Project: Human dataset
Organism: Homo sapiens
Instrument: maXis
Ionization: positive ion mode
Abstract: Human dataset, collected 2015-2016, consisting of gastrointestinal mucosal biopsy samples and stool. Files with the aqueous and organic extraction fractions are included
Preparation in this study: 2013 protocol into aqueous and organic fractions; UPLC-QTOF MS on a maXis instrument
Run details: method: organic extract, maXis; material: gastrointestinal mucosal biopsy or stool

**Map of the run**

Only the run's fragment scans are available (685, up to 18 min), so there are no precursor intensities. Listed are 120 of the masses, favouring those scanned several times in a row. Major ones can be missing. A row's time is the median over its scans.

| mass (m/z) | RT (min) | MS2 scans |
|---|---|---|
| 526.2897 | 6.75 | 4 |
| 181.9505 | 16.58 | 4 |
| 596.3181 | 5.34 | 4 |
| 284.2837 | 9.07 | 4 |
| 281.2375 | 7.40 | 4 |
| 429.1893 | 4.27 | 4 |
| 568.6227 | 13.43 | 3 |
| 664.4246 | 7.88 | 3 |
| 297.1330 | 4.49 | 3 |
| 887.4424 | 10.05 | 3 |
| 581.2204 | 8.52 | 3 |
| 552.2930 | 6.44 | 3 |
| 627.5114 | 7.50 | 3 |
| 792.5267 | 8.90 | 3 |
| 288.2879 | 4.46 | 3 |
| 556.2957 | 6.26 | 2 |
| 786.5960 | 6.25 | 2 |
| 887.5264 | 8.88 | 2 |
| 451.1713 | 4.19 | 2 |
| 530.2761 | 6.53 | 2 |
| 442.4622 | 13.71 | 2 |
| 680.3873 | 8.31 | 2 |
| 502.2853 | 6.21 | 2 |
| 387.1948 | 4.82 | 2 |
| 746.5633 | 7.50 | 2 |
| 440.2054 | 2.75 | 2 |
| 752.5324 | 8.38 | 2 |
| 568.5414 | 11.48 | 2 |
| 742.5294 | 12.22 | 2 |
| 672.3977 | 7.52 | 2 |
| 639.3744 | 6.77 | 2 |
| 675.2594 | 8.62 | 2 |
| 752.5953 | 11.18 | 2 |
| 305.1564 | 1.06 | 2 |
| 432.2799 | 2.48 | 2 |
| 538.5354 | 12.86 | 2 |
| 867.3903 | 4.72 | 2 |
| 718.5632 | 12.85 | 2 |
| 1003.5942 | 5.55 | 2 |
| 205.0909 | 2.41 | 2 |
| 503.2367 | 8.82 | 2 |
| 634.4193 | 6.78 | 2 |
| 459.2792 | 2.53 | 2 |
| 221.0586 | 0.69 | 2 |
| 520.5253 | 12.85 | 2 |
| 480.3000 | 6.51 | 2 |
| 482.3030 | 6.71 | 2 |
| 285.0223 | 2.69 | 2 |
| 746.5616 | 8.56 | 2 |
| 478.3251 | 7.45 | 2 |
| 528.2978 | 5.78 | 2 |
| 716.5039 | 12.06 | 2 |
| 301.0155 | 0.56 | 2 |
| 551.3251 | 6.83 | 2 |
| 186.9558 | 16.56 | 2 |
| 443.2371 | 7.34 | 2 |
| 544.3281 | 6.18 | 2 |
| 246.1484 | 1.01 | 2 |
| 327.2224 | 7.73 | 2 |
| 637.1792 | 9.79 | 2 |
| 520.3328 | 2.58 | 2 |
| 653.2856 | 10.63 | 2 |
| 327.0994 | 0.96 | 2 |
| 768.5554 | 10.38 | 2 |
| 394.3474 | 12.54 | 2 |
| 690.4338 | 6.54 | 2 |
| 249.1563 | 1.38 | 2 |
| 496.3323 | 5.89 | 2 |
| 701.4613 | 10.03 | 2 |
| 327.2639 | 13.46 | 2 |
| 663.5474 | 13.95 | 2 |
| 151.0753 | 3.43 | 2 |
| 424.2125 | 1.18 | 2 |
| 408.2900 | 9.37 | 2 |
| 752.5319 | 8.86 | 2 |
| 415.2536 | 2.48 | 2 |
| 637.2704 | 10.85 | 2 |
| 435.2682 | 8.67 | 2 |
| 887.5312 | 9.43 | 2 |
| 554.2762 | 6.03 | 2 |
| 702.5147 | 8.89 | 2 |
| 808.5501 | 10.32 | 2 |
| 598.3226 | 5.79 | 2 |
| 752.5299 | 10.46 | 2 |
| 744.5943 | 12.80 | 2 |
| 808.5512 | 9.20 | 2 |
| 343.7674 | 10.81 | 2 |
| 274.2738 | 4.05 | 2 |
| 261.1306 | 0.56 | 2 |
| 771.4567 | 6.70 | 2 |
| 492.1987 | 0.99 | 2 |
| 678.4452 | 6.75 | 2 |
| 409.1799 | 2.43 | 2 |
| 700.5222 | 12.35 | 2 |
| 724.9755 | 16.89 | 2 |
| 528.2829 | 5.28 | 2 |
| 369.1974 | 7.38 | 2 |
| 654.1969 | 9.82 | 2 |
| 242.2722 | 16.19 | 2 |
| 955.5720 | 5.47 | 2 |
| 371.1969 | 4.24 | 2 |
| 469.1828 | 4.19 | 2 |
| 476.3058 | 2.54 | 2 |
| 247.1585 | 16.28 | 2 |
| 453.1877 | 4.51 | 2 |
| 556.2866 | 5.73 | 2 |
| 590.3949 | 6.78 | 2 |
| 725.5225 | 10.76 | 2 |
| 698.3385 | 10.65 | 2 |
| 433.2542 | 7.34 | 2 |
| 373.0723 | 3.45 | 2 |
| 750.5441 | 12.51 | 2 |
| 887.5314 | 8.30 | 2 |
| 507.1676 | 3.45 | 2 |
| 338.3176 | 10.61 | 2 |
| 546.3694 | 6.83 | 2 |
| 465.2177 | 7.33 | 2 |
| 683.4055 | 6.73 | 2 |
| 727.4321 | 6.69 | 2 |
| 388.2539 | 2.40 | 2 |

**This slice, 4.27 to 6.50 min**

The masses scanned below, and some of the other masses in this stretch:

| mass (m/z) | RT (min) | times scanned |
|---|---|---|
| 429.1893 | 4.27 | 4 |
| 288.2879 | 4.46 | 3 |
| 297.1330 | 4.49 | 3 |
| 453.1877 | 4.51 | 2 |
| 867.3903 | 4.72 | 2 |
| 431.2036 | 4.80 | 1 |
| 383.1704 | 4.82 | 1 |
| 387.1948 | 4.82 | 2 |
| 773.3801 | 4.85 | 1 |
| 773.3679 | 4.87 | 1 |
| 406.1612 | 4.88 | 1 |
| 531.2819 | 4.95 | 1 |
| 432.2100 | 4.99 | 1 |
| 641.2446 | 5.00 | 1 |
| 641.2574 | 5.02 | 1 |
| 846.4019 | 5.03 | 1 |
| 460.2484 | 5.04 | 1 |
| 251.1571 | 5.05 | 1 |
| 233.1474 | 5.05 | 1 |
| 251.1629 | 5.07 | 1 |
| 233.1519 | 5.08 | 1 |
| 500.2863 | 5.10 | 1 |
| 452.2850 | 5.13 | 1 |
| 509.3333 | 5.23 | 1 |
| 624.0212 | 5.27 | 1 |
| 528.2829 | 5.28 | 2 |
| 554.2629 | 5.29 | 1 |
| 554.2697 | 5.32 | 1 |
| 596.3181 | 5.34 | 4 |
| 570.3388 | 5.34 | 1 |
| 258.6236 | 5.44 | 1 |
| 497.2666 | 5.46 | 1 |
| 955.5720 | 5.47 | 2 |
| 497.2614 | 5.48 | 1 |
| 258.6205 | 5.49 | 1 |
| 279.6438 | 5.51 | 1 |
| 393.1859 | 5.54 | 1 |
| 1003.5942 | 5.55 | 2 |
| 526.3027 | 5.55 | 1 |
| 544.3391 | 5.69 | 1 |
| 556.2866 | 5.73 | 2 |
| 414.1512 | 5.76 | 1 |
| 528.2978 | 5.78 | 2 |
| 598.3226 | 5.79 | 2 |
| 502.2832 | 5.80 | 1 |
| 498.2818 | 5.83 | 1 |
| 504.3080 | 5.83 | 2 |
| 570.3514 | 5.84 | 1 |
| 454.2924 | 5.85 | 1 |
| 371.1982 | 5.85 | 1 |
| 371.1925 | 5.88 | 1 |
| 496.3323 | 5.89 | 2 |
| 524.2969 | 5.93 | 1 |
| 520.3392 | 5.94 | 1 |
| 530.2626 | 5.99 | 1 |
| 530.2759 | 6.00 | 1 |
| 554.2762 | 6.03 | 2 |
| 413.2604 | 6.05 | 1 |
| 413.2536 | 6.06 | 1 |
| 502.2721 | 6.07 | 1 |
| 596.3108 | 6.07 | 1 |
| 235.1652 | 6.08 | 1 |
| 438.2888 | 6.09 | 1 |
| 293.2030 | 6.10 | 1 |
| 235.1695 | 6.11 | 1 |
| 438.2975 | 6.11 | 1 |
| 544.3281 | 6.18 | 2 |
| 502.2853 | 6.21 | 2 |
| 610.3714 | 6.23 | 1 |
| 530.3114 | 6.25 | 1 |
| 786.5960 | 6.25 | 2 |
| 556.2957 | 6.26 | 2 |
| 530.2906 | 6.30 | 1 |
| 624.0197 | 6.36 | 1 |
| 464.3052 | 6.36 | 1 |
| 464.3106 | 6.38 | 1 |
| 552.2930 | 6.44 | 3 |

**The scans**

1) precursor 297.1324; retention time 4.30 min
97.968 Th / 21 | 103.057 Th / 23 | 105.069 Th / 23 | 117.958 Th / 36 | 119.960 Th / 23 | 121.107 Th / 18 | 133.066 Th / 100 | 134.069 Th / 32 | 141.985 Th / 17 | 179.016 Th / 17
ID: Tentative composition C15H21O6+. Much of the strong signal is not assigned to this ion.

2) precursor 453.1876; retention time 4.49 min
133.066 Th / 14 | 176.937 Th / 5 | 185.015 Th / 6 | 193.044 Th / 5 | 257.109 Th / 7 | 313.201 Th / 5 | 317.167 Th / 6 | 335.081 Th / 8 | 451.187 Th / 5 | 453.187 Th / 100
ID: Tentative composition C24H30NaO7+. A better scan would help confirm this.

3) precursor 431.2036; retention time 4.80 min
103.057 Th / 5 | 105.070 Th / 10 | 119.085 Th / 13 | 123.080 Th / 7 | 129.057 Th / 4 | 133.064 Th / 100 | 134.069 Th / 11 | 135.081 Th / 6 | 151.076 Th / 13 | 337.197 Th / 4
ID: Likely formula C24H30O7 ([M+H]+, ion C24H31O7+). A better scan would help confirm this. Estimated probability 0.72.
Annotated peaks: 151.076 = C9H11O2+; 135.081 = C9H11O+; 133.064 = C9H9O+; 123.080 = C8H11O+; 119.085 = C9H11+; 105.070 = C8H9+

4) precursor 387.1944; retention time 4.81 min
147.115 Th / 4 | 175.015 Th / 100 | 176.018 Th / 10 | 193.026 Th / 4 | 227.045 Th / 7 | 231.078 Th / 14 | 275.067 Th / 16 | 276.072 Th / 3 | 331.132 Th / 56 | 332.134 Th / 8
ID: Tentative composition C19H32O6P+. Estimated probability 0.66.
Annotated peaks: 331.132 = C15H24O6P+ (C4H8 lost); 275.067 = C11H16O6P+; 231.078 = C10H16O4P+; 227.045 = C10H12O4P+; 175.015 = C6H8O4P+
Structure candidates for C19H31O6P [M+H]+, most likely first: CC(C)(C)c1ccc(OP2(=O)OCC(CO)(CO)CO2)c(C(C)(C)C)c1 (in silico): 0.18; other: 0.82

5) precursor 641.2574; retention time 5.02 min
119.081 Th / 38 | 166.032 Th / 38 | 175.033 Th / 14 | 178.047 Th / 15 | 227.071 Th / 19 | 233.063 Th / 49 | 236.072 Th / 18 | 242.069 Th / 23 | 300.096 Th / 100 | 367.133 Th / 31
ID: Unknown.

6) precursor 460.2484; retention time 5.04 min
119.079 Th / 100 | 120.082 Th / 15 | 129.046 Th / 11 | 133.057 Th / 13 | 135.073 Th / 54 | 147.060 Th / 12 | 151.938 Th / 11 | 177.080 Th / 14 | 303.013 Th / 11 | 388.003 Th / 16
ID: Unknown.

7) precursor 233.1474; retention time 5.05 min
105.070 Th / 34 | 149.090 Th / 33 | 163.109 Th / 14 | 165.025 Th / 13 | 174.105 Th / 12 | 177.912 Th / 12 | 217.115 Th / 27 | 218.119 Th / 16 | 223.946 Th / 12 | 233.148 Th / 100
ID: Unknown.

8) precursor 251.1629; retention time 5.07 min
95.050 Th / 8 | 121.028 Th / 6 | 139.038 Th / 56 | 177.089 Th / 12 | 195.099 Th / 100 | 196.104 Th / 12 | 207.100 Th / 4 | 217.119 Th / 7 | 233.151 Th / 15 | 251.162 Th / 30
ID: Composition C15H23O3+; not identified further.

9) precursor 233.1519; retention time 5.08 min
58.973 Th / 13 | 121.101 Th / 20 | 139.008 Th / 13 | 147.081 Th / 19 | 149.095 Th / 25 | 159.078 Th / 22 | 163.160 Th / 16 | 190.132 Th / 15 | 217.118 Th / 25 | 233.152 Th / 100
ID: Composition C15H21O2+; not identified further. A better scan would help confirm this. Much of the strong signal is not assigned to this ion.

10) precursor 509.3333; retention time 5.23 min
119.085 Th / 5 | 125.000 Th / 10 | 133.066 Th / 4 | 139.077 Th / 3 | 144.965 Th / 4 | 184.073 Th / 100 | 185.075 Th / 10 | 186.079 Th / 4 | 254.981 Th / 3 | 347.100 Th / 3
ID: Tentative composition C24H50N2O7P+. Estimated probability 0.58.
Annotated peaks: 184.073 = C5H15NO4P+; 125.000 = C2H6O4P+; 119.085 = C9H11+
Structure candidates for C24H49N2O7P [M+H]+, most likely first: CCCCCCCCCCCCCCCC(=O)NC(COP(=O)([O-])OCC[N+](C)(C)C)C(=O)O: 0.38; other: 0.62

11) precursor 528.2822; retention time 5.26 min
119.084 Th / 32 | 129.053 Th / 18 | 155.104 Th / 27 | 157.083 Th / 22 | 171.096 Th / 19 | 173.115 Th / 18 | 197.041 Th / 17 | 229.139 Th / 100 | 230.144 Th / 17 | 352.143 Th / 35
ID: No annotation.

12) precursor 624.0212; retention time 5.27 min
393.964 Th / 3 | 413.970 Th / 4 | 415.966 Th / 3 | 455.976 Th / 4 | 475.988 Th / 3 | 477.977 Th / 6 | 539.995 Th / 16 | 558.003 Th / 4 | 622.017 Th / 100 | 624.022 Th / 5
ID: Likely inorganic or metal-containing ion. Estimated probability 0.80.

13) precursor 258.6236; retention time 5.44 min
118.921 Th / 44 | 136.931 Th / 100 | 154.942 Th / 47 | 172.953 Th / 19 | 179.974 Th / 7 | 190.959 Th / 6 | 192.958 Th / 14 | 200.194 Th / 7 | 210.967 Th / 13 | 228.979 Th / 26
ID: Likely inorganic or metal-containing ion. Estimated probability 0.80.

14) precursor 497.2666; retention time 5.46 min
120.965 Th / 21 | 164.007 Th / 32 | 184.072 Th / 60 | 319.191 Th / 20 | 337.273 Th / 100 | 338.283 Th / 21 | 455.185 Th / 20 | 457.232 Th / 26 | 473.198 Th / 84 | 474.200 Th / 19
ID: Not annotated.

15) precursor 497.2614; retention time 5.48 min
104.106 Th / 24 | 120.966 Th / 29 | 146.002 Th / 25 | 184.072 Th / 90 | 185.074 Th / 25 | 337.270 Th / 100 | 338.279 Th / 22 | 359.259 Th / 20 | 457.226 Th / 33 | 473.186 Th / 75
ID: Low-mass fragments fit 104.106 C5H14NO+. Often a marker: 104.106 (choline); isomers are possible.

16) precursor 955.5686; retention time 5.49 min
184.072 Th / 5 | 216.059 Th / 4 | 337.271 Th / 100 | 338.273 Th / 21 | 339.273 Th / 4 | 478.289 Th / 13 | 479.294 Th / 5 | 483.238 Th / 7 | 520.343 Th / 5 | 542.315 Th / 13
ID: Tentative composition C46H89N2O14P2+. Estimated probability 0.87.
Annotated peaks: 184.072 = C5H15NO4P+

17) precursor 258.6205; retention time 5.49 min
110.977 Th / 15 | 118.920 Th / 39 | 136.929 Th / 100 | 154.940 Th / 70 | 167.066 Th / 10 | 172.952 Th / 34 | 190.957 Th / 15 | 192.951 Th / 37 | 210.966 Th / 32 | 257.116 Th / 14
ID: Likely inorganic or metal-containing ion. A better scan would help confirm this. Estimated probability 0.78.

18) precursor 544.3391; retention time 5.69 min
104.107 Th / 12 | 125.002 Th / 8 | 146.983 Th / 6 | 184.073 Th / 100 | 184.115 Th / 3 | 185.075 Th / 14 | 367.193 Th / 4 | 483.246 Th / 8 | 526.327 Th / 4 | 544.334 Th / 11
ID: A weak lead: LPC 20:4 or its isomer PC O-20:4, C28H50NO7P, [M+H]+. Estimated probability 0.55.
Annotated peaks: 544.334 = precursor; 526.327 = C28H49NO6P+ (H2O lost); 184.073 = C5H15NO4P+; 146.983 = C4H4O4P+; 104.107 = C5H14NO+

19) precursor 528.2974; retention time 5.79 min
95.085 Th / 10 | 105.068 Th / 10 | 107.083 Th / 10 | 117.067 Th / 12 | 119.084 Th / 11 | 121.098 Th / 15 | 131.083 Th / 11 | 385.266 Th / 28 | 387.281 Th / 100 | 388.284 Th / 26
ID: Tentative composition C27H46NO7S+. Estimated probability 0.77.
Annotated peaks: 95.085 = C7H11+

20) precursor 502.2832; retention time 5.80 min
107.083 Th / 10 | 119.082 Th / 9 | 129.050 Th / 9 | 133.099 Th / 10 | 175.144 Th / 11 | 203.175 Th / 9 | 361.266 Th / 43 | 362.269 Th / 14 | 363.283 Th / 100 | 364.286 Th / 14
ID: Mass differences fit C2H8NO4P to 361.266.

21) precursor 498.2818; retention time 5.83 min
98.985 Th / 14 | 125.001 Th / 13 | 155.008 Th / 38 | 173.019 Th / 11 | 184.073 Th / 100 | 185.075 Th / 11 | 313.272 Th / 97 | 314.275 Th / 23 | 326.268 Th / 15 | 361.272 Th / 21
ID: Likely the lipid LPS 16:0 (C22H44NO9P, [M+H]+). Estimated probability 0.88.
Annotated peaks: 326.268 = C19H36NO3+; 313.272 = C19H37O3+; 184.073 = C5H15NO4P+; 173.019 = C3H10O6P+; 98.985 = H4O4P+

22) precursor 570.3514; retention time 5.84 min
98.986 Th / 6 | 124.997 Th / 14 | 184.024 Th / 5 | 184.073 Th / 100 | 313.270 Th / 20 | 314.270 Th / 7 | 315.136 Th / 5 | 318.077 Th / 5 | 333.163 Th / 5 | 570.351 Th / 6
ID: A weak lead: LPC 22:5, C30H52NO7P, [M+H]+. Estimated probability 0.58.
Annotated peaks: 570.351 = precursor; 315.136 = C15H24O5P+; 314.270 = C18H36NO3+; 313.270 = C19H37O3+; 184.073 = C5H15NO4P+

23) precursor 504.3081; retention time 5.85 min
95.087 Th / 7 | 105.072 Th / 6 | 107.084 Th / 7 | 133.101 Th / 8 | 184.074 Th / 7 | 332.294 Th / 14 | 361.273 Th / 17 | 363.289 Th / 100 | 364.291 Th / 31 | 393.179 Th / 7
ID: Composition C25H47NO7P+; not identified further. Estimated probability 1.00.
Annotated peaks: 363.289 = C23H39O3+; 361.273 = C23H37O3+; 332.294 = C22H38NO+; 133.101 = C10H13+; 107.084 = C8H11+

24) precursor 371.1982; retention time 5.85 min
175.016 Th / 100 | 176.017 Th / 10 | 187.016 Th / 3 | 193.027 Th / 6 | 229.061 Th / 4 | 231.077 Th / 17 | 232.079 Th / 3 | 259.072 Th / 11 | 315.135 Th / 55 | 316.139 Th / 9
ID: Likely formula C19H31O5P ([M+H]+, ion C19H32O5P+). Estimated probability 0.75.
Annotated peaks: 315.135 = C15H24O5P+ (C4H8 lost); 259.072 = C11H16O5P+; 231.077 = C10H16O4P+; 229.061 = C10H14O4P+; 175.016 = C6H8O4P+
Structure candidates for C19H31O5P [M+H]+, most likely first: CC1(CO)COP(=O)(Oc2ccc(C(C)(C)C)cc2C(C)(C)C)OC1 (in silico): 0.15; other: 0.85

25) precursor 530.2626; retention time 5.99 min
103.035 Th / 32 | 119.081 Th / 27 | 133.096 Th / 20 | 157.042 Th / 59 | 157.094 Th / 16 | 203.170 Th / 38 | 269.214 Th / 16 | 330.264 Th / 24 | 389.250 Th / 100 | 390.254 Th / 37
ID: Low-mass fragments fit 133.096 C5H13N2O2+, 119.081 C4H11N2O2+.

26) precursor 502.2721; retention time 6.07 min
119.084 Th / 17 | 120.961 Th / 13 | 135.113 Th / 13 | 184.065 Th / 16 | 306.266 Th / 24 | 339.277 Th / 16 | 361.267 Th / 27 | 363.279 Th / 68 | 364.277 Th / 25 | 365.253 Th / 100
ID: No annotation.

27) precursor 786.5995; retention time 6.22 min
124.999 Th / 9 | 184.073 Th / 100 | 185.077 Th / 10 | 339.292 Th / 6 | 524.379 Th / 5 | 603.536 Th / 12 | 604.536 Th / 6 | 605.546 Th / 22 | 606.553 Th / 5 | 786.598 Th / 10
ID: PC 36:2, C44H84NO8P, [M+H]+; phosphatidylcholine by its class-specific fragments.
Annotated peaks: 786.598 = precursor; 606.553 = C35H77NO4P+; 605.546 = C39H73O4+; 604.536 = C35H75NO4P+; 184.073 = C5H15NO4P+; 124.999 = C2H6O4P+

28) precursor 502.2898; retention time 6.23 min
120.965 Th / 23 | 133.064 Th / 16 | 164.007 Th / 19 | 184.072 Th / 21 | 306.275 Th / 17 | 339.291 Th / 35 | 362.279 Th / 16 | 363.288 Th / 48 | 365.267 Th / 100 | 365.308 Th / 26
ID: Composition C23H46NNaO7P+; not identified further. Estimated probability 0.95. Class: Glycerophospholipids. A better scan would help confirm this.
Annotated peaks: 363.288 = C21H40NaO3+; 362.279 = C19H41NO3P+; 339.291 = C21H39O3+; 306.275 = C18H37NNaO+; 164.007 = C2H8NNaO4P+; 133.064 = C9H9O+

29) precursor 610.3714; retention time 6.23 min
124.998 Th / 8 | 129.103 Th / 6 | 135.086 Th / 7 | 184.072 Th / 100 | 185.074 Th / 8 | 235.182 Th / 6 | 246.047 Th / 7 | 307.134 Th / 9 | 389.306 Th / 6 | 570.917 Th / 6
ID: A weak lead: PC 21:1;O2, C29H56NO10P, [M+H]+. Estimated probability 0.58.
Annotated peaks: 307.134 = C20H19O3+; 184.072 = C5H15NO4P+; 124.998 = C2H6O4P+

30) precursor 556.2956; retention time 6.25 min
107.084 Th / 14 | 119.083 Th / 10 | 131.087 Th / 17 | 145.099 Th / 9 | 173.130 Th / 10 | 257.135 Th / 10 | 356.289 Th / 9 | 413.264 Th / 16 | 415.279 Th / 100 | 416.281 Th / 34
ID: Mass differences fit C2H8NO4P to 415.279.

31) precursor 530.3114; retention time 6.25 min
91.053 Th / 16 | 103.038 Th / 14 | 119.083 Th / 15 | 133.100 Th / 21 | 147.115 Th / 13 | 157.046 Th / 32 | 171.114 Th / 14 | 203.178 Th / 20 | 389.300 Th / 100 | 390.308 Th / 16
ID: Low-mass fragments fit 103.038 C4H7O3+.

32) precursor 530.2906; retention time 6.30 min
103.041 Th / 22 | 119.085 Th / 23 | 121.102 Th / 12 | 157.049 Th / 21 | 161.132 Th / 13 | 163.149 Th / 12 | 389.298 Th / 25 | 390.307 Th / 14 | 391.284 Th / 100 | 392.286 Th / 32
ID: Low-mass fragments fit 163.149 C12H19+, 161.132 C12H17+, 119.085 C9H11+.

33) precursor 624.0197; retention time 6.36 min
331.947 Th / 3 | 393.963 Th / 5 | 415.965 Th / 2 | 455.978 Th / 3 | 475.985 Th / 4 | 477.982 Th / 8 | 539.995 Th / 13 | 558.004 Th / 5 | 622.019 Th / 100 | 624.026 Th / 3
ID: Likely inorganic or metal-containing ion. Estimated probability 0.80.

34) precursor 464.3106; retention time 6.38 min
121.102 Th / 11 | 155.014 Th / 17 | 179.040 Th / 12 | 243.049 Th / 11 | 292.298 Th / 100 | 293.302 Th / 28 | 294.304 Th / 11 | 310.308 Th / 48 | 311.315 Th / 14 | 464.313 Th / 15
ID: A weak lead: LPE O-18:2, C23H46NO6P, [M+H]+. Estimated probability 0.65.
Annotated peaks: 464.313 = precursor; 310.308 = C20H40NO+; 292.298 = C20H38N+; 121.102 = C9H13+

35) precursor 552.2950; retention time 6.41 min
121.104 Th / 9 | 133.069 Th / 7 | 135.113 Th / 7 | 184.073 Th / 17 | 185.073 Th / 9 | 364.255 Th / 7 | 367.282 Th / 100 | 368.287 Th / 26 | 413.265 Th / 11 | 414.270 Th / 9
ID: A weak lead: PS 19:1, C25H46NO10P, [M+H]+. Estimated probability 0.58.
Annotated peaks: 413.265 = C19H42O7P+; 367.282 = C22H39O4+; 184.073 = C5H15NO4P+

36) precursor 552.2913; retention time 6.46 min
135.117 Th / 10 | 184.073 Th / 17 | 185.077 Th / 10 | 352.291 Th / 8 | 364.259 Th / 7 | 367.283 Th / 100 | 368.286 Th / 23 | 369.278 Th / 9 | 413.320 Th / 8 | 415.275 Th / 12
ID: Likely the lipid PS 19:1 (C25H46NO10P, [M+H]+). Estimated probability 0.75.
Annotated peaks: 367.283 = C22H39O4+; 364.259 = C18H39NO4P+; 184.073 = C5H15NO4P+; 135.117 = C10H15+

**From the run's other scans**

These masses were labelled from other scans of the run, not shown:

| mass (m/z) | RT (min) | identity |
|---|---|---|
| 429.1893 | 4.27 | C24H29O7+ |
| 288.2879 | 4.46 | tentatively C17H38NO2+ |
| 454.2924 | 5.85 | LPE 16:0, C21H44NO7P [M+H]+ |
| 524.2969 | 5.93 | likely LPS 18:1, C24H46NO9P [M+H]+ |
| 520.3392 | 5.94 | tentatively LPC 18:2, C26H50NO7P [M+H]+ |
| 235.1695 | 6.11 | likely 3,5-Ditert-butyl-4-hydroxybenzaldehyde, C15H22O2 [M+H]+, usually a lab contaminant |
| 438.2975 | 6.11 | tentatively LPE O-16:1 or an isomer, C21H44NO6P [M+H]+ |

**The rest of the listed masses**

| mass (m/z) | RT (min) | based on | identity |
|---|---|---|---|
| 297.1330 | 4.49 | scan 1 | tentatively C15H21O6+ (the spectrum may be mixed) |
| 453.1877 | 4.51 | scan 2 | tentatively C24H30NaO7+ |
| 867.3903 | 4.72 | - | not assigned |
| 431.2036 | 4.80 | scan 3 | probably C24H30O7 [M+H]+ |
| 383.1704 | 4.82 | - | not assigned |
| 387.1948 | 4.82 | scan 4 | tentatively C19H32O6P+ |
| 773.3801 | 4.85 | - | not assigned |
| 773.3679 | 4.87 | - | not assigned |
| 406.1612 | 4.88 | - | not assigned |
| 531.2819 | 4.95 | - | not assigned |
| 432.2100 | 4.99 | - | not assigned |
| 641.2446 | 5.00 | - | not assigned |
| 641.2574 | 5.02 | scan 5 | not assigned |
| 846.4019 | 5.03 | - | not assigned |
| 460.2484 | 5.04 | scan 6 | not assigned |
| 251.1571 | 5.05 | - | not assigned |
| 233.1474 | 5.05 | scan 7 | not assigned |
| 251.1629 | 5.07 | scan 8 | probably C15H23O3+ |
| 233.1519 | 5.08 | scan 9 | probably C15H21O2+ (the spectrum may be mixed) |
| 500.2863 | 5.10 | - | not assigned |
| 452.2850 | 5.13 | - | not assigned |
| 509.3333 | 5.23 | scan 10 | tentatively C24H50N2O7P+ |
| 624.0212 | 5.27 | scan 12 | probably an inorganic or metal-containing ion |
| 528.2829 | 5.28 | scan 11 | not assigned |
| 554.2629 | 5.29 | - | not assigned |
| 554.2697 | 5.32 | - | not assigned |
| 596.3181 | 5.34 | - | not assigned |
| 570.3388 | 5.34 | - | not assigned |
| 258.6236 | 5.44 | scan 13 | probably an inorganic or metal-containing ion |
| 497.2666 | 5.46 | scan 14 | not assigned |
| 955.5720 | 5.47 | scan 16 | tentatively C46H89N2O14P2+ |
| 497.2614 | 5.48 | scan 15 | not assigned |
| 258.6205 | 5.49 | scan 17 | probably an inorganic or metal-containing ion |
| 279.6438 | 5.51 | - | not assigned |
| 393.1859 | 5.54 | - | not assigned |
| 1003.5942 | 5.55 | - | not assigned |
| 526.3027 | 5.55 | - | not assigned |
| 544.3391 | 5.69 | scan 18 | tentatively LPC 20:4 or its isomer PC O-20:4, C28H50NO7P [M+H]+ |
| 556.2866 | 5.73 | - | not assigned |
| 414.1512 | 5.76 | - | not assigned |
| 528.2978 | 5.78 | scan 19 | tentatively C27H46NO7S+ |
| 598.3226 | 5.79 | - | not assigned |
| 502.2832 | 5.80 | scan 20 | not assigned |
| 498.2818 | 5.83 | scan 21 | likely LPS 16:0, C22H44NO9P [M+H]+ |
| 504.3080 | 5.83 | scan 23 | C25H47NO7P+ |
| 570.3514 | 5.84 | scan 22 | tentatively LPC 22:5, C30H52NO7P [M+H]+ |
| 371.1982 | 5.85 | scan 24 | probably C19H31O5P [M+H]+ |
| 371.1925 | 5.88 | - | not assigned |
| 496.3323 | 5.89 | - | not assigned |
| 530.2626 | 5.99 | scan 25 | not assigned |
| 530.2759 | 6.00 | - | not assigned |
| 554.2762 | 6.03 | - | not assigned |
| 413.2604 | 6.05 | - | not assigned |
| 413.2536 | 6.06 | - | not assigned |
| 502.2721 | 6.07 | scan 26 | not assigned |
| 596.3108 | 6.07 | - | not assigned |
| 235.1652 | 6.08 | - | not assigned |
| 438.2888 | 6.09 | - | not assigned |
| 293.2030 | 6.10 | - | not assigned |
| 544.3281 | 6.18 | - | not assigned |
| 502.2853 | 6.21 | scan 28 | probably C23H46NNaO7P+ |
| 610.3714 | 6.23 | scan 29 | tentatively PC 21:1;O2, C29H56NO10P [M+H]+ |
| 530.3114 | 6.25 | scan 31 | not assigned |
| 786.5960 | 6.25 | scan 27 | PC 36:2, C44H84NO8P [M+H]+ |
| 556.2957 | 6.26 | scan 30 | not assigned |
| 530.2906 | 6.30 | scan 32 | not assigned |
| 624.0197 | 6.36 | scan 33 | probably an inorganic or metal-containing ion |
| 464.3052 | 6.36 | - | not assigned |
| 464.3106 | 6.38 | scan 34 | tentatively LPE O-18:2, C23H46NO6P [M+H]+ |
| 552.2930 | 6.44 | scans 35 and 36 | likely PS 19:1, C25H46NO10P [M+H]+ |